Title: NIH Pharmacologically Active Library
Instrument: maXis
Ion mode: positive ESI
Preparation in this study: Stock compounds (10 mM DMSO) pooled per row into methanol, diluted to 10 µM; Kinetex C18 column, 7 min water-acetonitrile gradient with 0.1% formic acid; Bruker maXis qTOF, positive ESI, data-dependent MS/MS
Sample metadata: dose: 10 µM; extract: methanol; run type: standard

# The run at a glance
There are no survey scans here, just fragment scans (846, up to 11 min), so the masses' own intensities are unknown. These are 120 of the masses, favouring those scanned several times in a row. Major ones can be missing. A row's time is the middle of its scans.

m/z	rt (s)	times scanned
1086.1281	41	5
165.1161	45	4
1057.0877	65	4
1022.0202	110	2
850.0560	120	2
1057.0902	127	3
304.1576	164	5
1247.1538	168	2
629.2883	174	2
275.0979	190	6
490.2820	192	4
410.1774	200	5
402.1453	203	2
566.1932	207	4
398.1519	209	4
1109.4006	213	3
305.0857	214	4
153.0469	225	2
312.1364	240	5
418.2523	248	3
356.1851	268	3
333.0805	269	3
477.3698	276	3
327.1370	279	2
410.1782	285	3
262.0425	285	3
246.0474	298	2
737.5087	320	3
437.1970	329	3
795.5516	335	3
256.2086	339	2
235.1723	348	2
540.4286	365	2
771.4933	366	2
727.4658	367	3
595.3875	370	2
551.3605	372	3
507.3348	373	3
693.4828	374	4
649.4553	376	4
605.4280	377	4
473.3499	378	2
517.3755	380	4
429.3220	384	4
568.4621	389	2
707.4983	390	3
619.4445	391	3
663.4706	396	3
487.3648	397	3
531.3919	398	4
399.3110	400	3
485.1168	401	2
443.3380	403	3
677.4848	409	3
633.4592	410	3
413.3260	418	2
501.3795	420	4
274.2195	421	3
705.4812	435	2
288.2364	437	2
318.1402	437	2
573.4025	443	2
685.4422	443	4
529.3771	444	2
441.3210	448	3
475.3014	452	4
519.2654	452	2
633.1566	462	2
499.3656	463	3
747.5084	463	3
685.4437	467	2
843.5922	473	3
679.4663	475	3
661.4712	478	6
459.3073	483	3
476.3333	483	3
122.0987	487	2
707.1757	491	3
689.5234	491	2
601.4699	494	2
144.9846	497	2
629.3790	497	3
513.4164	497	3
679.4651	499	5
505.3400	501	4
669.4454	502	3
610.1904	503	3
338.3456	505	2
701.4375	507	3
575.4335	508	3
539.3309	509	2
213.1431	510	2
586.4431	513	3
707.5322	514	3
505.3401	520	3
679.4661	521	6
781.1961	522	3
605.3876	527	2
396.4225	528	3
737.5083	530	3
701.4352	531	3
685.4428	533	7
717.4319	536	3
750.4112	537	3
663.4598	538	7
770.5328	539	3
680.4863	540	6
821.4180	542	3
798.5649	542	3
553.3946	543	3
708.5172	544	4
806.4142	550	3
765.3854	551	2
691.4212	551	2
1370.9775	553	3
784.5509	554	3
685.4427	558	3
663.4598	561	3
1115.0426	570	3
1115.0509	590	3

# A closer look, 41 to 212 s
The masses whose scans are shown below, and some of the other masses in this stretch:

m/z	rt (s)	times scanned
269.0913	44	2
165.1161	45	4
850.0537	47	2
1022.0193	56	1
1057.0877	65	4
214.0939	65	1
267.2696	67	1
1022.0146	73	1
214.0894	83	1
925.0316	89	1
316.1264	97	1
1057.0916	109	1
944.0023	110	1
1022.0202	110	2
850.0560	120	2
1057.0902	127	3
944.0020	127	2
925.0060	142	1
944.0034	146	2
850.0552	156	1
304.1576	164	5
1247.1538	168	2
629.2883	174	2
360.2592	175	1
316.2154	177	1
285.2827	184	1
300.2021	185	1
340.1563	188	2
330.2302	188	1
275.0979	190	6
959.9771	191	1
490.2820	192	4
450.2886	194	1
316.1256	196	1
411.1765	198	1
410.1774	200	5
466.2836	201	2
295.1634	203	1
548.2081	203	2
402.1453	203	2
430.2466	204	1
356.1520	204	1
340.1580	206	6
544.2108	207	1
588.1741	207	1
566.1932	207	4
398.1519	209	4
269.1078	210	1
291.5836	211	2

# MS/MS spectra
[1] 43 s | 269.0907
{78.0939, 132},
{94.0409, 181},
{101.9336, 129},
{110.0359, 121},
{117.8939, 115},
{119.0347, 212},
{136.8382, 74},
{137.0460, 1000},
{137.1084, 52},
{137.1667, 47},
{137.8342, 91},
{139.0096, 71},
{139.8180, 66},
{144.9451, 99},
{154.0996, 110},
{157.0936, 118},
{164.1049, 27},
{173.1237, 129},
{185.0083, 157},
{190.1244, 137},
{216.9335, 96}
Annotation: Ion C10H13N4O5+, likely [M+H]+ of C10H12N4O5; structure open.
Possible structures for C10H12N4O5 [M+H]+ (probability):
- 0.29 Inosine, O=c1nc[nH]c2c1ncn2C1OC(CO)C(O)C1O
- 0.07 Allopurinol riboside, OCC1OC(n2ncc3c(O)ncnc32)C(O)C1O
- 0.64 something else
Peak assignments:
- 137.0460 C5H5N4O+
- 137.1084 C8H13N2+

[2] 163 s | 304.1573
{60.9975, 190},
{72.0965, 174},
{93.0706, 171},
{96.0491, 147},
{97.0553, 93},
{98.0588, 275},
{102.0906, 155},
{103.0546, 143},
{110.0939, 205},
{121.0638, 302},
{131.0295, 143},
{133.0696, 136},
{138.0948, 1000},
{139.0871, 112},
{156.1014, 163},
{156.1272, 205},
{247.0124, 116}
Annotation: Ion C17H22NO4+, likely [M+H]+ of C17H21NO4; structure open. Much of the strong signal is not assigned to this ion.

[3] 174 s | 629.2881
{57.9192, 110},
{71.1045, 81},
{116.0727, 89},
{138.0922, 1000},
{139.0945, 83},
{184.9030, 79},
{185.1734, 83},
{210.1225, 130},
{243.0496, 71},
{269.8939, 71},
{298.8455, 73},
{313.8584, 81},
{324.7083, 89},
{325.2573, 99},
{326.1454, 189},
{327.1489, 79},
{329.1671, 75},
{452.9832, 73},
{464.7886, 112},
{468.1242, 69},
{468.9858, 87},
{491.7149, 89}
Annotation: Best ion formula, uncertain: C34H42N2NaO8+. This ion alone may not settle the call.
Peak assignments:
- 138.0922 C8H12NO+

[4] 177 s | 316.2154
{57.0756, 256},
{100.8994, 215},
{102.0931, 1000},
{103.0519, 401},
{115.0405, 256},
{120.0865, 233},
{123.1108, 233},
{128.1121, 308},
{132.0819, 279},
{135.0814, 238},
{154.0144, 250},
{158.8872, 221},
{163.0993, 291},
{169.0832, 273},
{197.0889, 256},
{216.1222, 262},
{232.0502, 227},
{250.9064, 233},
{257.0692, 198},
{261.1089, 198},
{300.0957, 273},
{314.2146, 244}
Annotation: Best ion formula, uncertain: C16H30NO5+. This scan alone may not settle the call. Much of the strong signal is not assigned to this ion.

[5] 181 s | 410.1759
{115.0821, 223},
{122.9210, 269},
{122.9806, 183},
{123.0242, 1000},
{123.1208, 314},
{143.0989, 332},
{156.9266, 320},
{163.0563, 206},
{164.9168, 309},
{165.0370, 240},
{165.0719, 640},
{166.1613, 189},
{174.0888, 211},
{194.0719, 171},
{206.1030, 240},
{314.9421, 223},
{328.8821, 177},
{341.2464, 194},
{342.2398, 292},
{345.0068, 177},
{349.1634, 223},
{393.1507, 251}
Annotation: Trifluperidol, O=C(CCCN1CCC(O)(c2cccc(C(F)(F)F)c2)CC1)c1ccc(F)cc1; C22H23F4NO2, [M+H]+. No standard was run. Much of the strong signal is not assigned to this ion.

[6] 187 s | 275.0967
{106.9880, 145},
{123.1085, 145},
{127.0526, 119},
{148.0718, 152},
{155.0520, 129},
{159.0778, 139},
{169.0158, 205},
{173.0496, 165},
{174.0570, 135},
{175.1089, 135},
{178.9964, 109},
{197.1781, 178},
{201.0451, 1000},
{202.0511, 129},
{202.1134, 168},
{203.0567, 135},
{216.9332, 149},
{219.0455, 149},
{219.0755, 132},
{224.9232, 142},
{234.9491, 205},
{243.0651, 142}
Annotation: The ion is C14H16N2O2P+. This scan alone may not settle the call. Much of the strong signal is not assigned to this ion.

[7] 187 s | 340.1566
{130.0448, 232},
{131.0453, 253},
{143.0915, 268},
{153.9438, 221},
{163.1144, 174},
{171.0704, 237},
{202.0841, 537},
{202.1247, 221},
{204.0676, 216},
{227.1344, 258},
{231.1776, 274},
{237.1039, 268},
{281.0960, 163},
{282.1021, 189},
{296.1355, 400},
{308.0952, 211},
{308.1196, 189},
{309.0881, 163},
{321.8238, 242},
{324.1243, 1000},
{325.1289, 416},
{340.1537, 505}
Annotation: Tentatively papaverine, COc1ccc(Cc2nccc3cc(OC)c(OC)cc23)cc1OC (C20H21NO4, [M+H]+). Much of the strong signal is not assigned to this ion.

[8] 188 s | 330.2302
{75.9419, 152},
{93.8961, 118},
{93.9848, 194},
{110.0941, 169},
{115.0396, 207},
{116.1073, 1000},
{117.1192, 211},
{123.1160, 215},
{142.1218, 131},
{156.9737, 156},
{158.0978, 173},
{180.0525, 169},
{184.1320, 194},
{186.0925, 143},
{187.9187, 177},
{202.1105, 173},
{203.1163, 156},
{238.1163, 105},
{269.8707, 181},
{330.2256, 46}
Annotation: Ion C17H32NO5+, likely [M+H]+ of C17H31NO5; structure open. This scan alone may not settle the call.
Peak assignments:
- 115.0396 C5H7O3+
- 116.1073 C6H14NO+
- 123.1160 C9H15+
- 142.1218 C8H16NO+
- 158.0978 C11H12N+
- 184.1320 C10H18NO2+
- 330.2256 C17H32NO5+ precursor

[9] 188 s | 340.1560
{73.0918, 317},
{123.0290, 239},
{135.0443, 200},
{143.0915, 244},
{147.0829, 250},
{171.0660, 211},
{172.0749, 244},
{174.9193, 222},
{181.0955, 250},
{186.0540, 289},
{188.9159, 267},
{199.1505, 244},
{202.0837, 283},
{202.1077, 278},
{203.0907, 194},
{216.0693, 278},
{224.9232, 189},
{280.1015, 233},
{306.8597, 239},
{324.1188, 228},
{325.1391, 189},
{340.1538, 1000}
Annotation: Best ion formula, uncertain: C20H22NO4+. Much of the strong signal is not assigned to this ion.

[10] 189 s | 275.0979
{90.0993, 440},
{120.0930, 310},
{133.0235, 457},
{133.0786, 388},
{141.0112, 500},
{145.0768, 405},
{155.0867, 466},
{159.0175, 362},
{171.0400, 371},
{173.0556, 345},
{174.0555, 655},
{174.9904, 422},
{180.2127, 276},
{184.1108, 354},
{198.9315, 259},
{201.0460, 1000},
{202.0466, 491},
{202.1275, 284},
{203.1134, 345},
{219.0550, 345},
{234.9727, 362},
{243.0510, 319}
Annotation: The ion is C14H16N2O2P+. This scan alone may not settle the call.

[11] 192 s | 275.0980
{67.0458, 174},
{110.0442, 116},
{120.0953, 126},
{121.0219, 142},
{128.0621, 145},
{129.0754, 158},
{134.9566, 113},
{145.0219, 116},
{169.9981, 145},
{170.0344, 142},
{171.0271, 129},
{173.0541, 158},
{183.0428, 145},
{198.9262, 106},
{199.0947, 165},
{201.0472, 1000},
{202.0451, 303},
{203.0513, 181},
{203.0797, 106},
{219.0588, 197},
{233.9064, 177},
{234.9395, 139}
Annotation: Best ion formula, uncertain: C14H16N2O2P+. This scan alone may not settle the call. Much of the strong signal is not assigned to this ion.

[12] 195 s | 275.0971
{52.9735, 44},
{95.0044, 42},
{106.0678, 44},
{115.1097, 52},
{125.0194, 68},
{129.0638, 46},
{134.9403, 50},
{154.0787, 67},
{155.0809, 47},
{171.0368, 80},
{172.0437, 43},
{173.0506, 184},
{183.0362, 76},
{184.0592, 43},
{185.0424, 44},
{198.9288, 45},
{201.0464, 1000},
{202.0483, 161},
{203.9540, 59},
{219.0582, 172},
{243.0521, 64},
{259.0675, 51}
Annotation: Likely calcium adduct ion: CaC14H19O3+.

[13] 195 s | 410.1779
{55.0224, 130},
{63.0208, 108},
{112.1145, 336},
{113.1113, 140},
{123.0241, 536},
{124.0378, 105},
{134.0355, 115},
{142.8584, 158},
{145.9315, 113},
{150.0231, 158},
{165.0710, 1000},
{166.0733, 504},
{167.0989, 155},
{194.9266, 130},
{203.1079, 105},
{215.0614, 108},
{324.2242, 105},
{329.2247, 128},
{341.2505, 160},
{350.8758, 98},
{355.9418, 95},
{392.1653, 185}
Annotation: Tentatively Trifluperidol, O=C(CCCN1CCC(O)(c2cccc(C(F)(F)F)c2)CC1)c1ccc(F)cc1 (C22H23F4NO2, [M+H]+). Much of the strong signal is not assigned to this ion.

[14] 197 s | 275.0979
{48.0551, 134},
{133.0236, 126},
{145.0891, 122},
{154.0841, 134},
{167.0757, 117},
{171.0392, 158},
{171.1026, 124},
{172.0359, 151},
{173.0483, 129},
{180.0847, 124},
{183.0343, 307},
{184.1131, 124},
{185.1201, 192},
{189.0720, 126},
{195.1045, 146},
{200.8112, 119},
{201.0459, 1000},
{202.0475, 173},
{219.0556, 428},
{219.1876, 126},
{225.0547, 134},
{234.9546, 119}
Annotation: Best ion formula, uncertain: C14H16N2O2P+. This scan alone may not settle the call.

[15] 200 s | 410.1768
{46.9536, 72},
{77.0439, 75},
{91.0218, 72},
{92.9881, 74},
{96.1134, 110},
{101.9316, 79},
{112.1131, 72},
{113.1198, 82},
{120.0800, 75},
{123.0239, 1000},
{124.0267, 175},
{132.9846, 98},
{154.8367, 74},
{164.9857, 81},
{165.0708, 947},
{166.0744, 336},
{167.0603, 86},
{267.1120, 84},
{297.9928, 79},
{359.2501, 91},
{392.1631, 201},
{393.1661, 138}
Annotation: Trifluperidol, O=C(CCCN1CCC(O)(c2cccc(C(F)(F)F)c2)CC1)c1ccc(F)cc1; C22H23F4NO2, [M+H]+. No standard was run.
Possible structures for C22H23F4NO2 [M+H]+ (probability):
- 1.00 Trifluperidol, O=C(CCCN1CCC(O)(c2cccc(C(F)(F)F)c2)CC1)c1ccc(F)cc1
- 0.00 something else
Peak assignments:
- 112.1131 C7H14N+
- 392.1631 C22H22F4NO+ (loss of H2O)

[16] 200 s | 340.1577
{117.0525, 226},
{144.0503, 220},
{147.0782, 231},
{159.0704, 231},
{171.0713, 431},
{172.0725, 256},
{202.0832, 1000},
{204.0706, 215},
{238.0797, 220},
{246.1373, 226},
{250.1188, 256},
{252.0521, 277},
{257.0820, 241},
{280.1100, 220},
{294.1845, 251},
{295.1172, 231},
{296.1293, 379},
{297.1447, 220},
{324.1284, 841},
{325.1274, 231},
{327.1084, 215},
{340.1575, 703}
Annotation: Best ion formula, uncertain: C20H22NO4+. Much of the strong signal is not assigned to this ion.

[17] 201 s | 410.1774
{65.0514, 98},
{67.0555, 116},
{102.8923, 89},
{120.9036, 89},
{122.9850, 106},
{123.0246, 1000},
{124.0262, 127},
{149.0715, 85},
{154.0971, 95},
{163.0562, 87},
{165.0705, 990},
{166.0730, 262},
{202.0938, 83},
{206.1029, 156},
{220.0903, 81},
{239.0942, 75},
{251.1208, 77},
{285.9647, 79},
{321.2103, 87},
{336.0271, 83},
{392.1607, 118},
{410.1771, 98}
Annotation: Tentatively Trifluperidol, O=C(CCCN1CCC(O)(c2cccc(C(F)(F)F)c2)CC1)c1ccc(F)cc1 (C22H23F4NO2, [M+H]+).
Possible structures for C22H23F4NO2 [M+H]+ (probability):
- 0.58 Trifluperidol, O=C(CCCN1CCC(O)(c2cccc(C(F)(F)F)c2)CC1)c1ccc(F)cc1
- 0.06 O=C(CCCN1CCC(O)(c2ccc(C(F)(F)F)cc2)CC1)c1ccc(F)cc1
- 0.36 something else
Peak assignments:
- 67.0555 C5H7+
- 220.0903 C13H12F2N+
- 392.1607 C22H22F4NO+ (loss of H2O)
- 410.1771 C22H24F4NO2+ precursor

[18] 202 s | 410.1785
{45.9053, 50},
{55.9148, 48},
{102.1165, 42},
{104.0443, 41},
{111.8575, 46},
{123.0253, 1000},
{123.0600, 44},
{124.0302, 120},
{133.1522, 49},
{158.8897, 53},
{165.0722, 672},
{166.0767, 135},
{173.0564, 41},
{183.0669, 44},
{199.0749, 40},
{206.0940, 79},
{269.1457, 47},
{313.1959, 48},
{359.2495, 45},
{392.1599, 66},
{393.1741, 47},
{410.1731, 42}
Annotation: The ion is C22H24F4NO2+. This scan alone may not settle the call.
Peak assignments:
- 173.0564 C9H8F3+
- 206.0940 C15H12N+
- 392.1599 C22H22F4NO+ (loss of H2O)
- 410.1731 C22H24F4NO2+ precursor

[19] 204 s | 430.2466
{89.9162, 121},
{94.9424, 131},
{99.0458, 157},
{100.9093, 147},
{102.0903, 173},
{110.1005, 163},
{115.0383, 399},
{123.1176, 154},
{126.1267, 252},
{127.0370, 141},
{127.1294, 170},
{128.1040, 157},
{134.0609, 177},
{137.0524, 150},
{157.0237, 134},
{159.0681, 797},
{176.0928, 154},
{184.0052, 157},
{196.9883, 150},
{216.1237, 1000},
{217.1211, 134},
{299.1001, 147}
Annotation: [M+H]+ of C21H35NO8, probably COC(=O)CCC(=O)OCCN1C(C)(C)CC(OC(=O)CCC(=O)OC)CC1(C)C. This scan alone may not settle the call.
Possible structures for C21H35NO8 [M+H]+ (probability):
- 0.72 COC(=O)CCC(=O)OCCN1C(C)(C)CC(OC(=O)CCC(=O)OC)CC1(C)C
- 0.28 something else
Peak assignments:
- 102.0903 C5H12NO+
- 115.0383 C5H7O3+ (*C(=O)CCC(=O)OC)
- 123.1176 C9H15+
- 126.1267 C8H16N+
- 127.0370 C6H7O3+
- 134.0609 C8H8NO+
- 176.0928 C7H14NO4+
- 216.1237 C10H18NO4+
- 217.1211 C14H17O2+

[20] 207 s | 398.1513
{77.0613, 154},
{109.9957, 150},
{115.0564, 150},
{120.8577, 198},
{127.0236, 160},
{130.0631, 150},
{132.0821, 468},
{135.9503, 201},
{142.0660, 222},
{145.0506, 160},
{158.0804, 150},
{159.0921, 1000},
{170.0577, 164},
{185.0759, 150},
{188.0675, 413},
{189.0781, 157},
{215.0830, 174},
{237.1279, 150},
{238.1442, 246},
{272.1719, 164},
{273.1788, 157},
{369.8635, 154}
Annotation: Best ion formula, uncertain: C17H25N3O6P+. This scan alone may not settle the call.
Possible structures for C17H24N3O6P [M+H]+ (probability):
- 0.27 CC(C)CC(NP(=O)(O)O)C(=O)NC(Cc1c[nH]c2ccccc12)C(=O)O
- 0.05 CCCCC(NP(=O)(O)O)C(=O)NC(Cc1c[nH]c2ccccc12)C(=O)O
- 0.05 CCC(C)C(NP(=O)(O)O)C(=O)NC(Cc1c[nH]c2ccccc12)C(=O)O
- 0.63 something else
Peak assignments:
- 77.0613 C3H9O2+
- 130.0631 C9H8N+
- 132.0821 C9H10N+
- 142.0660 C10H8N+
- 158.0804 C7H12NO3+

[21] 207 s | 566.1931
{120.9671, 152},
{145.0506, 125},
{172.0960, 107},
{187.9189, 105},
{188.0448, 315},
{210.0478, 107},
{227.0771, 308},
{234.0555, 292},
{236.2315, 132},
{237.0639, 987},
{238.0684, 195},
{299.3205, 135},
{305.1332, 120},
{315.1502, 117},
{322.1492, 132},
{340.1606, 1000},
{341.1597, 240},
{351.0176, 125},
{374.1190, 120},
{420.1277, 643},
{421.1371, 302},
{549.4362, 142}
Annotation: The ion is C23H34N3NaO10P+. This ion alone may not settle the call.
Peak assignments:
- 120.9671 C2H2O4P+

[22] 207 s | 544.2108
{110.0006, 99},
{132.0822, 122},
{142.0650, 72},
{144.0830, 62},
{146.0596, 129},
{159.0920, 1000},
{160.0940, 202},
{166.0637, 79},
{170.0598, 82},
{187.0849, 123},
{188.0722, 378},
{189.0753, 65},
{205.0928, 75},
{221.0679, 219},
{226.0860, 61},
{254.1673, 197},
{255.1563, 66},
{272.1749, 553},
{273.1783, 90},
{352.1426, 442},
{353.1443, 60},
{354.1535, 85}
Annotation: phosphoramidon, CC(C)CC(NP(=O)(O)OC1OC(C)C(O)C(O)C1O)C(=O)NC(Cc1c[nH]c2ccccc12)C(=O)O or a close isomer (C23H34N3O10P, [M+H]+).
Peak assignments:
- 110.0006 CH5NO3P+
- 132.0822 C9H10N+
- 142.0650 C10H8N+
- 146.0596 C9H8NO+
- 170.0598 C11H8NO+
- 188.0722 C11H10NO2+
- 226.0860 C14H12NO2+

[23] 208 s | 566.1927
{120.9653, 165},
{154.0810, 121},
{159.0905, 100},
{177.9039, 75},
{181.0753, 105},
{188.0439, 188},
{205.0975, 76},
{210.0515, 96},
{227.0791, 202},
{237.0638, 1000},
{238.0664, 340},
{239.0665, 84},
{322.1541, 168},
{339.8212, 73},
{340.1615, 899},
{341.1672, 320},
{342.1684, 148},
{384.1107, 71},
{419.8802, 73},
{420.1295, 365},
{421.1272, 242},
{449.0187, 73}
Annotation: Comes out with scan 22, and the two masses fit one molecule, C23H34N3O10P, as [M+H]+ there and [M+Na]+ here. phosphoramidon, CC(C)CC(NP(=O)(O)OC1OC(C)C(O)C(O)C1O)C(=O)NC(Cc1c[nH]c2ccccc12)C(=O)O or a close isomer (C23H34N3O10P, [M+Na]+).
Peak assignments:
- 154.0810 C3H12N3O4+

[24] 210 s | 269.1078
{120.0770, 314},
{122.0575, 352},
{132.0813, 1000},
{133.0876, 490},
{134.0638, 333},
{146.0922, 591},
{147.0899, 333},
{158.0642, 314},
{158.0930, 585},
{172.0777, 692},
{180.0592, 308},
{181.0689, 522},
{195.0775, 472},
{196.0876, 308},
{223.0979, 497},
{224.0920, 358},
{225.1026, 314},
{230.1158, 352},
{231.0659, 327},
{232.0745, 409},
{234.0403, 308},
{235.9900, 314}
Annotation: Best ion formula, uncertain: C17H14N2Na+. This ion alone may not settle the call. Much of the strong signal is not assigned to this ion.

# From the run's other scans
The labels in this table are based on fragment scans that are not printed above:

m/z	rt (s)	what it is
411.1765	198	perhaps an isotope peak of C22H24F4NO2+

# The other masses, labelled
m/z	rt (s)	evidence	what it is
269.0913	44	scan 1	probably C10H12N4O5 [M+H]+
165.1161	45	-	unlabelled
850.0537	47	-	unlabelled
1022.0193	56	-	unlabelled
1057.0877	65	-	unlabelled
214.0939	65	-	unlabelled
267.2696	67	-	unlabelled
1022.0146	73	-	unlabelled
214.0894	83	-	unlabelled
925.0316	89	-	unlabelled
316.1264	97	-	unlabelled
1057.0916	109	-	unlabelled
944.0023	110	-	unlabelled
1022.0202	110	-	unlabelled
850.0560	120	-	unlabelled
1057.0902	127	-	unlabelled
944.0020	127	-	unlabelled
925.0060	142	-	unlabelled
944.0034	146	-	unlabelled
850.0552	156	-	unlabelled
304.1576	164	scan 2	probably C17H21NO4 [M+H]+ (the spectrum may be mixed)
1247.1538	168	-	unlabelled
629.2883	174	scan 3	tentatively C34H42N2NaO8+
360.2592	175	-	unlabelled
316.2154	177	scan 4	tentatively C16H30NO5+ (the spectrum may be mixed)
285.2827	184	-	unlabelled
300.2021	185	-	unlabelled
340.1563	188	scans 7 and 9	tentatively papaverine, C20H21NO4 [M+H]+ (the spectrum may be mixed)
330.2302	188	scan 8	probably C17H31NO5 [M+H]+
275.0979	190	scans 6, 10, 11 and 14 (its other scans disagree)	probably C14H16N2O2P+ (the spectrum may be mixed)
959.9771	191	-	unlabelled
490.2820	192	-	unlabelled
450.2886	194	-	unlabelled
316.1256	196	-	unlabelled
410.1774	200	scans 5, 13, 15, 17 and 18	likely Trifluperidol, C22H23F4NO2 [M+H]+ (the spectrum may be mixed)
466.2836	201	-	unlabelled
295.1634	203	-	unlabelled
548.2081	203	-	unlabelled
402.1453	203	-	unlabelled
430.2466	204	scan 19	likely COC(=O)CCC(=O)OCCN1C(C)(C)CC(OC(=O)CCC(=O)OC)CC1(C)C, C21H35NO8 [M+H]+, usually a lab contaminant
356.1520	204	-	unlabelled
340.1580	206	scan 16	tentatively C20H22NO4+ (the spectrum may be mixed)
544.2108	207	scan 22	phosphoramidon or an isomer, C23H34N3O10P [M+H]+
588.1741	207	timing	probably [M+2Na-H]+ of the molecule that gives 544.2108 (phosphoramidon or an isomer)
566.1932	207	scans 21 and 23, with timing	probably [M+Na]+ of the molecule that gives 544.2108 (phosphoramidon or an isomer)
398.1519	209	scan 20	tentatively C17H25N3O6P+
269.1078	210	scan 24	tentatively C17H14N2Na+ (the spectrum may be mixed)
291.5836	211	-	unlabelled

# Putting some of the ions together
- At 207 s, 3 masses probably come from one molecule, phosphoramidon or an isomer (C23H34N3O10P): 544.2108 [M+H]+, 566.1932 [M+Na]+ and 588.1741 [M+2Na-H]+.